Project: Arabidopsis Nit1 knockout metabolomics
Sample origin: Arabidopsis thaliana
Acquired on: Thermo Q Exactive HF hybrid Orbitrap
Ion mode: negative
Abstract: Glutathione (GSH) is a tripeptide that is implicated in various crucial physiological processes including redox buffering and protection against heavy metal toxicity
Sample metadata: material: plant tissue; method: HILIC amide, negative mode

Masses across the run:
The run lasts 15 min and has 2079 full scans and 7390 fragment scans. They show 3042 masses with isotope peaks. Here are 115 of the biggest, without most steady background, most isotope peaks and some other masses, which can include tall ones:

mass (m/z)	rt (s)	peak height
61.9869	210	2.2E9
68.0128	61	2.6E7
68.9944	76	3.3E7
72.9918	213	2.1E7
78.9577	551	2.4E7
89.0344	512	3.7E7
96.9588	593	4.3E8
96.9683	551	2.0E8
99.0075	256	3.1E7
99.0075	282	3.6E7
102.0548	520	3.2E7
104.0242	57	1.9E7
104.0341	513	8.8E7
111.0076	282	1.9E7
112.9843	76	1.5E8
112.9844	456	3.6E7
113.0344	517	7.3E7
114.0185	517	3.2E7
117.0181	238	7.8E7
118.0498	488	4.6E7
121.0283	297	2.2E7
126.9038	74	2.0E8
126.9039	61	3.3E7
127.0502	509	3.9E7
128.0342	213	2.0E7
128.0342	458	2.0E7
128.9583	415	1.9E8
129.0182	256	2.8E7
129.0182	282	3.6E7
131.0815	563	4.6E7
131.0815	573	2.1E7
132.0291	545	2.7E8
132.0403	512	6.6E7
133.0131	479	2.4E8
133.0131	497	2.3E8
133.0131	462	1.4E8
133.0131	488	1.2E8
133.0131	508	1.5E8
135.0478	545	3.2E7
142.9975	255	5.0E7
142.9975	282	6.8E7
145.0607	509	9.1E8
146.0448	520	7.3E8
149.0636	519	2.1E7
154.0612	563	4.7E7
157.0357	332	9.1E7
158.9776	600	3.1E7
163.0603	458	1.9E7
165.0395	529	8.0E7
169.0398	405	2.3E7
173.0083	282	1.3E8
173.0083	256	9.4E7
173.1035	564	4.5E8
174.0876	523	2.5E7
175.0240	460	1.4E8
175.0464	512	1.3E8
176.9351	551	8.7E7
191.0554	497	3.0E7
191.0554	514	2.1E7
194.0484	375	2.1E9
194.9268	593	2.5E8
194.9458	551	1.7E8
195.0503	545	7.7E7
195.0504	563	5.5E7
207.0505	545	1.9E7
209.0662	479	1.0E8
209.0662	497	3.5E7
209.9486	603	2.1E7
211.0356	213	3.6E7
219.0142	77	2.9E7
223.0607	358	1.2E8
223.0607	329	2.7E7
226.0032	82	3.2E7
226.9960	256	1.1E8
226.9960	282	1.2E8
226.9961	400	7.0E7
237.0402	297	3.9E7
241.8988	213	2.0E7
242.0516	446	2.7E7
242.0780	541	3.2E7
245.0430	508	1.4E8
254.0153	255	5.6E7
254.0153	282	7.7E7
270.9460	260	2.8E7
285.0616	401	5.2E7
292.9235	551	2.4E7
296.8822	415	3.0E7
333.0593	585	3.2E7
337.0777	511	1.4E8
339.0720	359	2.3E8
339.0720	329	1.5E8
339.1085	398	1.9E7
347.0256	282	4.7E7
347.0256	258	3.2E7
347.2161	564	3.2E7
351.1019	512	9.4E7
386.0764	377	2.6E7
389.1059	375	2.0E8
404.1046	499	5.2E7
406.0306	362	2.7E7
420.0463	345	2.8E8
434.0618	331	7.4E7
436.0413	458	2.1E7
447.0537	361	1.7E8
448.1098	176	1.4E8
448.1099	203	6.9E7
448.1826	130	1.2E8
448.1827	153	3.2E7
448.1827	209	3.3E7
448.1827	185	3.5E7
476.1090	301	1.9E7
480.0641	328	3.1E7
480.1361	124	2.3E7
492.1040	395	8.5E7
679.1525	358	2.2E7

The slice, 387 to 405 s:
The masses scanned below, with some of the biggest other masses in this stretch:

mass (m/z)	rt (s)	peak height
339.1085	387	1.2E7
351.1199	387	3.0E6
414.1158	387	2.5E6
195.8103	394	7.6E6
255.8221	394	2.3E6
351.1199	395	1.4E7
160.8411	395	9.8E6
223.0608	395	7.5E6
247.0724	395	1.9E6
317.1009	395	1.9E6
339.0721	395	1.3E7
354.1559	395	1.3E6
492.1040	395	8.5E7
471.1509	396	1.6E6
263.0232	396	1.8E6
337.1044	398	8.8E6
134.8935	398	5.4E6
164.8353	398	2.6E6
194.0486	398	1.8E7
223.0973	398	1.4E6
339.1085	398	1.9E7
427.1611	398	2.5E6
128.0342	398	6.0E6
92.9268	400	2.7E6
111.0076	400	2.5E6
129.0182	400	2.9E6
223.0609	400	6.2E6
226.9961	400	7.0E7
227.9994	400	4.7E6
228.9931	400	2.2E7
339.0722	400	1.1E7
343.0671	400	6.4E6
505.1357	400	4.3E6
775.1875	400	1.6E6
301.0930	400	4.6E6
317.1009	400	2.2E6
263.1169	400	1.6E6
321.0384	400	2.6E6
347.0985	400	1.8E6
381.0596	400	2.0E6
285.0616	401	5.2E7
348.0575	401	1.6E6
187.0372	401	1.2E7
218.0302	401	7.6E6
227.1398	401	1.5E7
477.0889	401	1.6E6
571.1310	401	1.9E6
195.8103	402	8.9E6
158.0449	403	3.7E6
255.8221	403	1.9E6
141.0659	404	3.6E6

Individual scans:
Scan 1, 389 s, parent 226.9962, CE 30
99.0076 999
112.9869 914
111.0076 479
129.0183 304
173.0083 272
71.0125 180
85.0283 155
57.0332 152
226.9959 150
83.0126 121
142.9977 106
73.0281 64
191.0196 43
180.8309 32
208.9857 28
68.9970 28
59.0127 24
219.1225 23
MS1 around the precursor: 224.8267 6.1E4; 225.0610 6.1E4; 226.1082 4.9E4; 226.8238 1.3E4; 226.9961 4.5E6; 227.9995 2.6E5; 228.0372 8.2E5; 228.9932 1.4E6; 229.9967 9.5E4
Ion C6H8ClO7-, likely [M-H]- of C6H9ClO7; structure open.
Possible structures (probability): O=C1OC(C(O)CO)C2(O)OC12O as [M+Cl]- (0.08) | 5-[(1S)-1,2-dihydroxyethyl]-4-hydroperoxyoxolane-2,3-dione, O=C1OC(C(O)CO)C(OO)C1=O as [M+Cl]- (0.07) | 5-[(1S)-1,2-dihydroxyethyl]-3,3-dihydroxyoxolane-2,4-dione, O=C1OC(C(O)CO)C(=O)C1(O)O as [M+Cl]- (0.06) | O=C(O)C(O)C(O)C(Cl)C(O)C(=O)O as [M-H]- (in silico) (0.04) | not listed (0.75)

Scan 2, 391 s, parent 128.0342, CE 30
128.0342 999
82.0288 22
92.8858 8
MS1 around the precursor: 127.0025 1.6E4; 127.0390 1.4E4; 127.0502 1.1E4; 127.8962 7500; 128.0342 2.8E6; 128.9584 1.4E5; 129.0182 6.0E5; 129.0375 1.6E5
Neutral losses: CH2O2 to 82.0288. Tentative composition C5H6NO3-. This scan alone may not settle the call.

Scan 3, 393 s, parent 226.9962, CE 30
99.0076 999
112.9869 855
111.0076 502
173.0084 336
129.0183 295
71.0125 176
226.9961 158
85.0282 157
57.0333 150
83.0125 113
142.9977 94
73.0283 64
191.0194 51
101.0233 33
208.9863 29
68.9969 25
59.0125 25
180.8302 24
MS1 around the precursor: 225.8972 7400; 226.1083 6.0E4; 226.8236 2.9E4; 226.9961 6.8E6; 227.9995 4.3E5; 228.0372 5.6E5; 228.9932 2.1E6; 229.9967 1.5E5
Ion C6H8ClO7-, likely [M-H]- of C6H9ClO7; structure open.
Possible structures (probability): O=C1OC(C(O)CO)C2(O)OC12O as [M+Cl]- (0.08) | 5-[(1S)-1,2-dihydroxyethyl]-4-hydroperoxyoxolane-2,3-dione, O=C1OC(C(O)CO)C(OO)C1=O as [M+Cl]- (0.07) | 5-[(1S)-1,2-dihydroxyethyl]-3,3-dihydroxyoxolane-2,4-dione, O=C1OC(C(O)CO)C(=O)C1(O)O as [M+Cl]- (0.06) | O=C(O)C(O)C(O)C(Cl)C(O)C(=O)O as [M-H]- (in silico) (0.04) | not listed (0.75)

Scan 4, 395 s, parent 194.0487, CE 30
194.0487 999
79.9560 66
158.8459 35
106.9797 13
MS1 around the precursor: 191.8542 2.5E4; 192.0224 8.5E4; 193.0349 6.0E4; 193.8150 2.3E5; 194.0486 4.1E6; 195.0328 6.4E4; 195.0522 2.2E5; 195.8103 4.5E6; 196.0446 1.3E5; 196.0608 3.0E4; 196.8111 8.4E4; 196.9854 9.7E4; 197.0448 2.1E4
Likely MES, O=S(=O)(O)CCN1CCOCC1 (C6H13NO4S, [M-H]-).
Possible structures for C6H13NO4S [M-H]- (probability): MES, O=S(=O)(O)CCN1CCOCC1 (0.87) | not listed (0.13)

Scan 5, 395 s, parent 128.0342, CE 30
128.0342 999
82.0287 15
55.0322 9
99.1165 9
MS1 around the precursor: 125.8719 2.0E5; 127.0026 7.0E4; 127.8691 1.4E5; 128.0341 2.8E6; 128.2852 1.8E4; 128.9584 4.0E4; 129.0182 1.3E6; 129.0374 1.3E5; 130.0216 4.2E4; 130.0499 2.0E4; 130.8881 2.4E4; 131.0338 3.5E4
Neutral losses: CH2O2 to 82.0287. Tentative composition C5H6NO3-.

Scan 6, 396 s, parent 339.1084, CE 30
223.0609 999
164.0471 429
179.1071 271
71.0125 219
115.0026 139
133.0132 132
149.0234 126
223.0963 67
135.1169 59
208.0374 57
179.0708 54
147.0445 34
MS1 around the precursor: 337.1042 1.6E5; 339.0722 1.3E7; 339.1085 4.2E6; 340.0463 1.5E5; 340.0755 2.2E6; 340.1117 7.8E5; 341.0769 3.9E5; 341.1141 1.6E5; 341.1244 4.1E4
Ion C16H19O8-, likely [M-H]- of C16H20O8; structure open. The spectrum may be mixed.

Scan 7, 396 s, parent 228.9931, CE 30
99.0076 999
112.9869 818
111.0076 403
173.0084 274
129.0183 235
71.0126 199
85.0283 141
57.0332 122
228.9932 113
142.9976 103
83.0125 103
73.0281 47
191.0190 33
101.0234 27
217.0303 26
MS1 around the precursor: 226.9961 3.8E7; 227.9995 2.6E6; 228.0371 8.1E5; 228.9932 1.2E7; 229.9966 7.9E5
Ion C6H8ClO7-, likely [M-H]- of C6H9ClO7; structure open. What was isolated is the M+2 isotope of that ion.

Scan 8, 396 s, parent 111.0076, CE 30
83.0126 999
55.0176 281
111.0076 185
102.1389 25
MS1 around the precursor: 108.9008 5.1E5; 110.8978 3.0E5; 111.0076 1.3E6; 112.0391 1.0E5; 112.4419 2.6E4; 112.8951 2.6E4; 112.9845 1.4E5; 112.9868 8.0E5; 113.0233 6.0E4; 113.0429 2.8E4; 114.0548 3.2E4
Elutes with scan 1, whose fragments include this mass, so it may be a piece broken off in the ion source. Going by this scan only: Neutral losses: CO to 83.0126. Ion C5H3O3-, likely [M-H]- of C5H4O3; structure open. This scan alone may not settle the call.

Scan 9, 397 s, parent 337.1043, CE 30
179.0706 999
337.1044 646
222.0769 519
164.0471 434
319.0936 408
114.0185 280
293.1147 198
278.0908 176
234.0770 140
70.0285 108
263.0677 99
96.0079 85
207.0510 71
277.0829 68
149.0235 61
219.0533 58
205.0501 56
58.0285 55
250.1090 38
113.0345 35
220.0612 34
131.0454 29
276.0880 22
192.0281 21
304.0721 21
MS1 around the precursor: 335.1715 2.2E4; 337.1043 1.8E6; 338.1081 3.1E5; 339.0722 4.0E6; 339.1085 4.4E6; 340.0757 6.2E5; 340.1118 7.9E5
Ion C15H17N2O7-, likely [M-H]- of C15H18N2O7; structure open. Likely class: Carboxylic acids and derivatives.
Possible structures for C15H18N2O7 [M-H]- (probability): COc1cc(C=CC(=O)NC(CC(N)=O)C(=O)O)cc(OC)c1O (in silico) (0.22) | not listed (0.78)

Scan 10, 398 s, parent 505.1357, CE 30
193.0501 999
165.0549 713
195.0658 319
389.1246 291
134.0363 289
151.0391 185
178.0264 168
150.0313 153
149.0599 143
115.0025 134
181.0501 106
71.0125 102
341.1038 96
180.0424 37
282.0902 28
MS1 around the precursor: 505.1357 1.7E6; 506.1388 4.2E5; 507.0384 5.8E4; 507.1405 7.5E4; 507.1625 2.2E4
[M-H]- of C24H26O12; best candidate, uncertain: Feruloylmalate(4-O-8)Coniferyl alcohol-2, COc1cc(C(O)C(CO)Oc2ccc(C=CC(=O)OC(CC(=O)O)C(=O)O)cc2OC)ccc1O.
Possible structures for C24H26O12 [M-H]- (probability): Feruloylmalate(4-O-8)Coniferyl alcohol-2, COc1cc(C(O)C(CO)Oc2ccc(C=CC(=O)OC(CC(=O)O)C(=O)O)cc2OC)ccc1O (0.65) | not listed (0.35)

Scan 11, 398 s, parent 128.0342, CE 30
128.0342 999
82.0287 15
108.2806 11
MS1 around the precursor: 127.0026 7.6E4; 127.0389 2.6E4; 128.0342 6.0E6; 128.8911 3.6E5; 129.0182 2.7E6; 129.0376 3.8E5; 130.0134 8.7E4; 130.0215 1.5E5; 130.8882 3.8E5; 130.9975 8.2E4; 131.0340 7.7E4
Neutral losses: CH2O2 to 82.0287. Tentative composition C5H6NO3-. This scan alone may not settle the call.

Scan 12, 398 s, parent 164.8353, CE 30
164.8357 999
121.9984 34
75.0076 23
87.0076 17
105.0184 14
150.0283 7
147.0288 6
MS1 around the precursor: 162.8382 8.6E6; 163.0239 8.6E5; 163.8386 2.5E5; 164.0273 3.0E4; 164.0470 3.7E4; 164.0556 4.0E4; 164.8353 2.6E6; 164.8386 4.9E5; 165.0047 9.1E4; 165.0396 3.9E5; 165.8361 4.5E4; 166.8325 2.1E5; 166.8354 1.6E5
No confident match or formula.

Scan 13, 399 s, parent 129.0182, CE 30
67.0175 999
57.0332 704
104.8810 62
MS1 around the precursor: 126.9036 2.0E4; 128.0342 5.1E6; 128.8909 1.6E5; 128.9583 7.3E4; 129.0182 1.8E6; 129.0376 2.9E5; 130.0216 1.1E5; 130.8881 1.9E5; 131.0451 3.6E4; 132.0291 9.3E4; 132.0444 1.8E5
Composition C5H5O4-; not identified further. This scan alone may not settle the call.

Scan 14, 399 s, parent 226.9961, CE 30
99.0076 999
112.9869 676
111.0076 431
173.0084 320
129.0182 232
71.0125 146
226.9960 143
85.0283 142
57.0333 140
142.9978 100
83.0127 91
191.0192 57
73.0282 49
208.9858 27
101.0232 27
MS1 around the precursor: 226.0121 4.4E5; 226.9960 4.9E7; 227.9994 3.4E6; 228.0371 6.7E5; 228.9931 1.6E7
Ion C6H8ClO7-, likely [M-H]- of C6H9ClO7; structure open.
Possible structures (probability): O=C1OC(C(O)CO)C2(O)OC12O as [M+Cl]- (0.08) | 5-[(1S)-1,2-dihydroxyethyl]-4-hydroperoxyoxolane-2,3-dione, O=C1OC(C(O)CO)C(OO)C1=O as [M+Cl]- (0.07) | 5-[(1S)-1,2-dihydroxyethyl]-3,3-dihydroxyoxolane-2,4-dione, O=C1OC(C(O)CO)C(=O)C1(O)O as [M+Cl]- (0.06) | O=C(O)C(O)C(O)C(Cl)C(O)C(=O)O as [M-H]- (in silico) (0.04) | not listed (0.75)

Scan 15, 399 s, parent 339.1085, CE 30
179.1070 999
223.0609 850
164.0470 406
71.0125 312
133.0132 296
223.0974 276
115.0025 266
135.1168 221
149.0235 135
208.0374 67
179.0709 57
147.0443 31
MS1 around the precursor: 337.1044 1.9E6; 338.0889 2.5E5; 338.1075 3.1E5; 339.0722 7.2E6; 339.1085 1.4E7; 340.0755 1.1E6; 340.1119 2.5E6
Ion C16H19O8-, likely [M-H]- of C16H20O8; structure open.

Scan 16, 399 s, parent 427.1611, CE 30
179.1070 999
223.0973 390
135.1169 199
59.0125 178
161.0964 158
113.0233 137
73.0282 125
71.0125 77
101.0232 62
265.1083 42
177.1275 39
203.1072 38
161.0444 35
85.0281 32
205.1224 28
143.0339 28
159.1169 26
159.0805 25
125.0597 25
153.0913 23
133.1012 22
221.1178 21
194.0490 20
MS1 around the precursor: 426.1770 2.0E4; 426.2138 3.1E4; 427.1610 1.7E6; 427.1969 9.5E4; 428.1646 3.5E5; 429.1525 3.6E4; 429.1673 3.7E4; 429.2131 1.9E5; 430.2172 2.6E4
Ion C20H27O10-, likely [M-H]- of C20H28O10; structure open.

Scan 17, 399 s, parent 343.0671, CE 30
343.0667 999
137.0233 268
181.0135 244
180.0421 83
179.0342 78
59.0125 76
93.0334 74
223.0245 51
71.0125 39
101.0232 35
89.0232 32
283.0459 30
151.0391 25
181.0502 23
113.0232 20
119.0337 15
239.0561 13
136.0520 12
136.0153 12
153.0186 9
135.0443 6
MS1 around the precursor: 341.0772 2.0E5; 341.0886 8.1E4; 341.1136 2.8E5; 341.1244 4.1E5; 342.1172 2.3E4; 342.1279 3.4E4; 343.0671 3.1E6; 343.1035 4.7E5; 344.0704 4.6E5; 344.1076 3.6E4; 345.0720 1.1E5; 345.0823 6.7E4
Composition C14H15O10-; not identified further.

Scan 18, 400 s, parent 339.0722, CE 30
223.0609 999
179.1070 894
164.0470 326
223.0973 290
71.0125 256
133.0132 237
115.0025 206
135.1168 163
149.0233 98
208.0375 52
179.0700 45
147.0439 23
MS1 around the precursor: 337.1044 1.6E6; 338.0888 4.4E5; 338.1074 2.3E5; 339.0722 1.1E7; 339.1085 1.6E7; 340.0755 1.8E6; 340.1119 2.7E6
Likely Sinapoyl malate, COc1cc(C=CC(=O)OC(CC(=O)O)C(=O)O)cc(OC)c1O (C15H16O9, [M-H]-). The spectrum may be mixed.
Possible structures for C15H16O9 [M-H]- (probability): Sinapoyl malate, COc1cc(C=CC(=O)OC(CC(=O)O)C(=O)O)cc(OC)c1O (0.84) | not listed (0.16)

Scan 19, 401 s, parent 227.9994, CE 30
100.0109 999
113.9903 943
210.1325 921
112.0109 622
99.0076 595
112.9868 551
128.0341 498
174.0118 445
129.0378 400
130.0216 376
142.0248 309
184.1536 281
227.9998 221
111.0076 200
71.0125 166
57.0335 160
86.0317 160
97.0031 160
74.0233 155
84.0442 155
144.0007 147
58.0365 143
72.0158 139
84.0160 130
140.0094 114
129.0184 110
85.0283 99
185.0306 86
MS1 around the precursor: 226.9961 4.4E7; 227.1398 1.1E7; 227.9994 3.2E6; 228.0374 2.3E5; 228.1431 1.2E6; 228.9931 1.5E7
Tentative composition C6H8ClO7-. What was isolated is the M+1 isotope of that ion.

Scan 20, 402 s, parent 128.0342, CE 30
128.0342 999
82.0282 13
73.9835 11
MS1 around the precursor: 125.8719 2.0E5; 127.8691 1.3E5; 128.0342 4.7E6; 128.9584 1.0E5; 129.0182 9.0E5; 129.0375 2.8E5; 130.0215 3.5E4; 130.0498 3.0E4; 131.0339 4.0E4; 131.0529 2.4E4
Neutral losses: CH2O2 to 82.0282. Composition C5H6NO3-; not identified further. This scan alone may not settle the call.

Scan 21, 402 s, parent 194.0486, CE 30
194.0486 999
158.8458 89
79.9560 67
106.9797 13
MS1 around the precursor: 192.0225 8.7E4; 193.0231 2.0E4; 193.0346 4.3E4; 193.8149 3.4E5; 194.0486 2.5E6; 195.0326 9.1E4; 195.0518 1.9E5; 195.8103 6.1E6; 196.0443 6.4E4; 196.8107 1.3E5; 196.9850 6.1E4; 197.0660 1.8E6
Composition C6H12NO4S-; not identified further. This scan alone may not settle the call.

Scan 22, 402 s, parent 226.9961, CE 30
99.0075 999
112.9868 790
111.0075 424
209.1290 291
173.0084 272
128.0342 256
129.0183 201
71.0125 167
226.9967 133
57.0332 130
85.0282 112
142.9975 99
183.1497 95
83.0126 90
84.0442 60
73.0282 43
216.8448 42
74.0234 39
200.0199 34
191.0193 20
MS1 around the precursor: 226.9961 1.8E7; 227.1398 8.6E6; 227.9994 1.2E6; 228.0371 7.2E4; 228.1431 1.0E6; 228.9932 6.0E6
Ion C6H8ClO7-, likely [M-H]- of C6H9ClO7; structure open.
Possible structures (probability): O=C1OC(C(O)CO)C2(O)OC12O as [M+Cl]- (0.08) | 5-[(1S)-1,2-dihydroxyethyl]-4-hydroperoxyoxolane-2,3-dione, O=C1OC(C(O)CO)C(OO)C1=O as [M+Cl]- (0.07) | 5-[(1S)-1,2-dihydroxyethyl]-3,3-dihydroxyoxolane-2,4-dione, O=C1OC(C(O)CO)C(=O)C1(O)O as [M+Cl]- (0.06) | O=C(O)C(O)C(O)C(Cl)C(O)C(=O)O as [M-H]- (in silico) (0.04) | not listed (0.75)

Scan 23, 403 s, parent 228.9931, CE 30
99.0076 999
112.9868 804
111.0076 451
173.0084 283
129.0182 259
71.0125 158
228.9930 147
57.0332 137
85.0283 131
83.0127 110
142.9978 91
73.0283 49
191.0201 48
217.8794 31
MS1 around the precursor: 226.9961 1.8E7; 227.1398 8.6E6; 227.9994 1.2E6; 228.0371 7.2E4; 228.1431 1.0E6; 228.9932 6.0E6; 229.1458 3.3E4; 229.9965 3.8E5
Ion C6H8ClO7-, likely [M-H]- of C6H9ClO7; structure open. What was isolated is the M+2 isotope of that ion.

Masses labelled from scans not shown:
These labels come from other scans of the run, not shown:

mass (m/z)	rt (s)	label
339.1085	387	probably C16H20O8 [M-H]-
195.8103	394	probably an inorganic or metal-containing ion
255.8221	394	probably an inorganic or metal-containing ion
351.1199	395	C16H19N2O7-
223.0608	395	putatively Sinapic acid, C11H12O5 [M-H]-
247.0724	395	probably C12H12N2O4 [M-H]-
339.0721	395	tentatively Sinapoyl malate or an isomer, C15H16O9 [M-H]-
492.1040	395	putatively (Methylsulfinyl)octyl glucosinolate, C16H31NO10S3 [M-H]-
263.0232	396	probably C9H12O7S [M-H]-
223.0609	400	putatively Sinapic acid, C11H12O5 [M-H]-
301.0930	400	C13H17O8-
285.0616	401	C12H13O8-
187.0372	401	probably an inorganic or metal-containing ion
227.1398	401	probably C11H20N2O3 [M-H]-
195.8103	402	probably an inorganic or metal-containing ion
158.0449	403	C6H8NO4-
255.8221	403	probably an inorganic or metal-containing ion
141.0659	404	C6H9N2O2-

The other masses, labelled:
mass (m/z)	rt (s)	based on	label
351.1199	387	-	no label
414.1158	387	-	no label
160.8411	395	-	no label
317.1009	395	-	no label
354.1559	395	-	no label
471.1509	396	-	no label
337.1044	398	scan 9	probably C15H18N2O7 [M-H]-
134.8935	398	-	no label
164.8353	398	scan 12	no label
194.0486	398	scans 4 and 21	likely MES, C6H13NO4S [M-H]-, usually a lab contaminant
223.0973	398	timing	probably an in-source fragment of the molecule that gives 427.1611 (C20H28O10)
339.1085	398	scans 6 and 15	probably C16H20O8 [M-H]- (the spectrum may be mixed)
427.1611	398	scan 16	probably C20H28O10 [M-H]-
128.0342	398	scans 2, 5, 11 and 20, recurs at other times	tentatively C5H6NO3- (perhaps background, or a peak's tail)
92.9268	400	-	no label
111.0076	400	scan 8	probably C5H4O3 [M-H]-
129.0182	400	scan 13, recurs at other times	probably C5H5O4- (perhaps background, or a peak's tail)
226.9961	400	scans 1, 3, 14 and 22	probably C6H9ClO7 [M-H]-
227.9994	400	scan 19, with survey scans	probably an isotope peak of 226.9961
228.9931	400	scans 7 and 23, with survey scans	probably an isotope peak of 226.9961
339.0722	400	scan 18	likely Sinapoyl malate, C15H16O9 [M-H]- (the spectrum may be mixed)
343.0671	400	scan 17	C14H15O10-
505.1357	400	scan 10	tentatively Feruloylmalate(4-O-8)Coniferyl alcohol-2, C24H26O12 [M-H]-
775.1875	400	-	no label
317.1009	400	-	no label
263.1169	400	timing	probably [M+Cl]- of the molecule that gives 227.1398 (C11H20N2O3)
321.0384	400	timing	probably [M+Cl]- of the molecule that gives 285.0616 (C12H14O8)
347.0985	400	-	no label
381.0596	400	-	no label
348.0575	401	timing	probably [M+NO3]- of the molecule that gives 285.0616 (C12H14O8)
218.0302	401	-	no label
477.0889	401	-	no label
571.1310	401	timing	probably [2M-H]- of the molecule that gives 285.0616 (C12H14O8)

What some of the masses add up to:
- At 398 s, 2 masses probably come from one molecule, C20H28O10: 427.1611 [M-H]- and 223.0973 fragment.
- At 401 s, 4 masses probably come from one molecule, C12H14O8: 285.0616 [M-H]-, 321.0384 [M+Cl]-, 348.0575 [M+NO3]- and 571.1310 [2M-H]-.
- At 401 s, 2 masses probably come from one molecule, C11H20N2O3: 227.1398 [M-H]- and 263.1169 [M+Cl]-.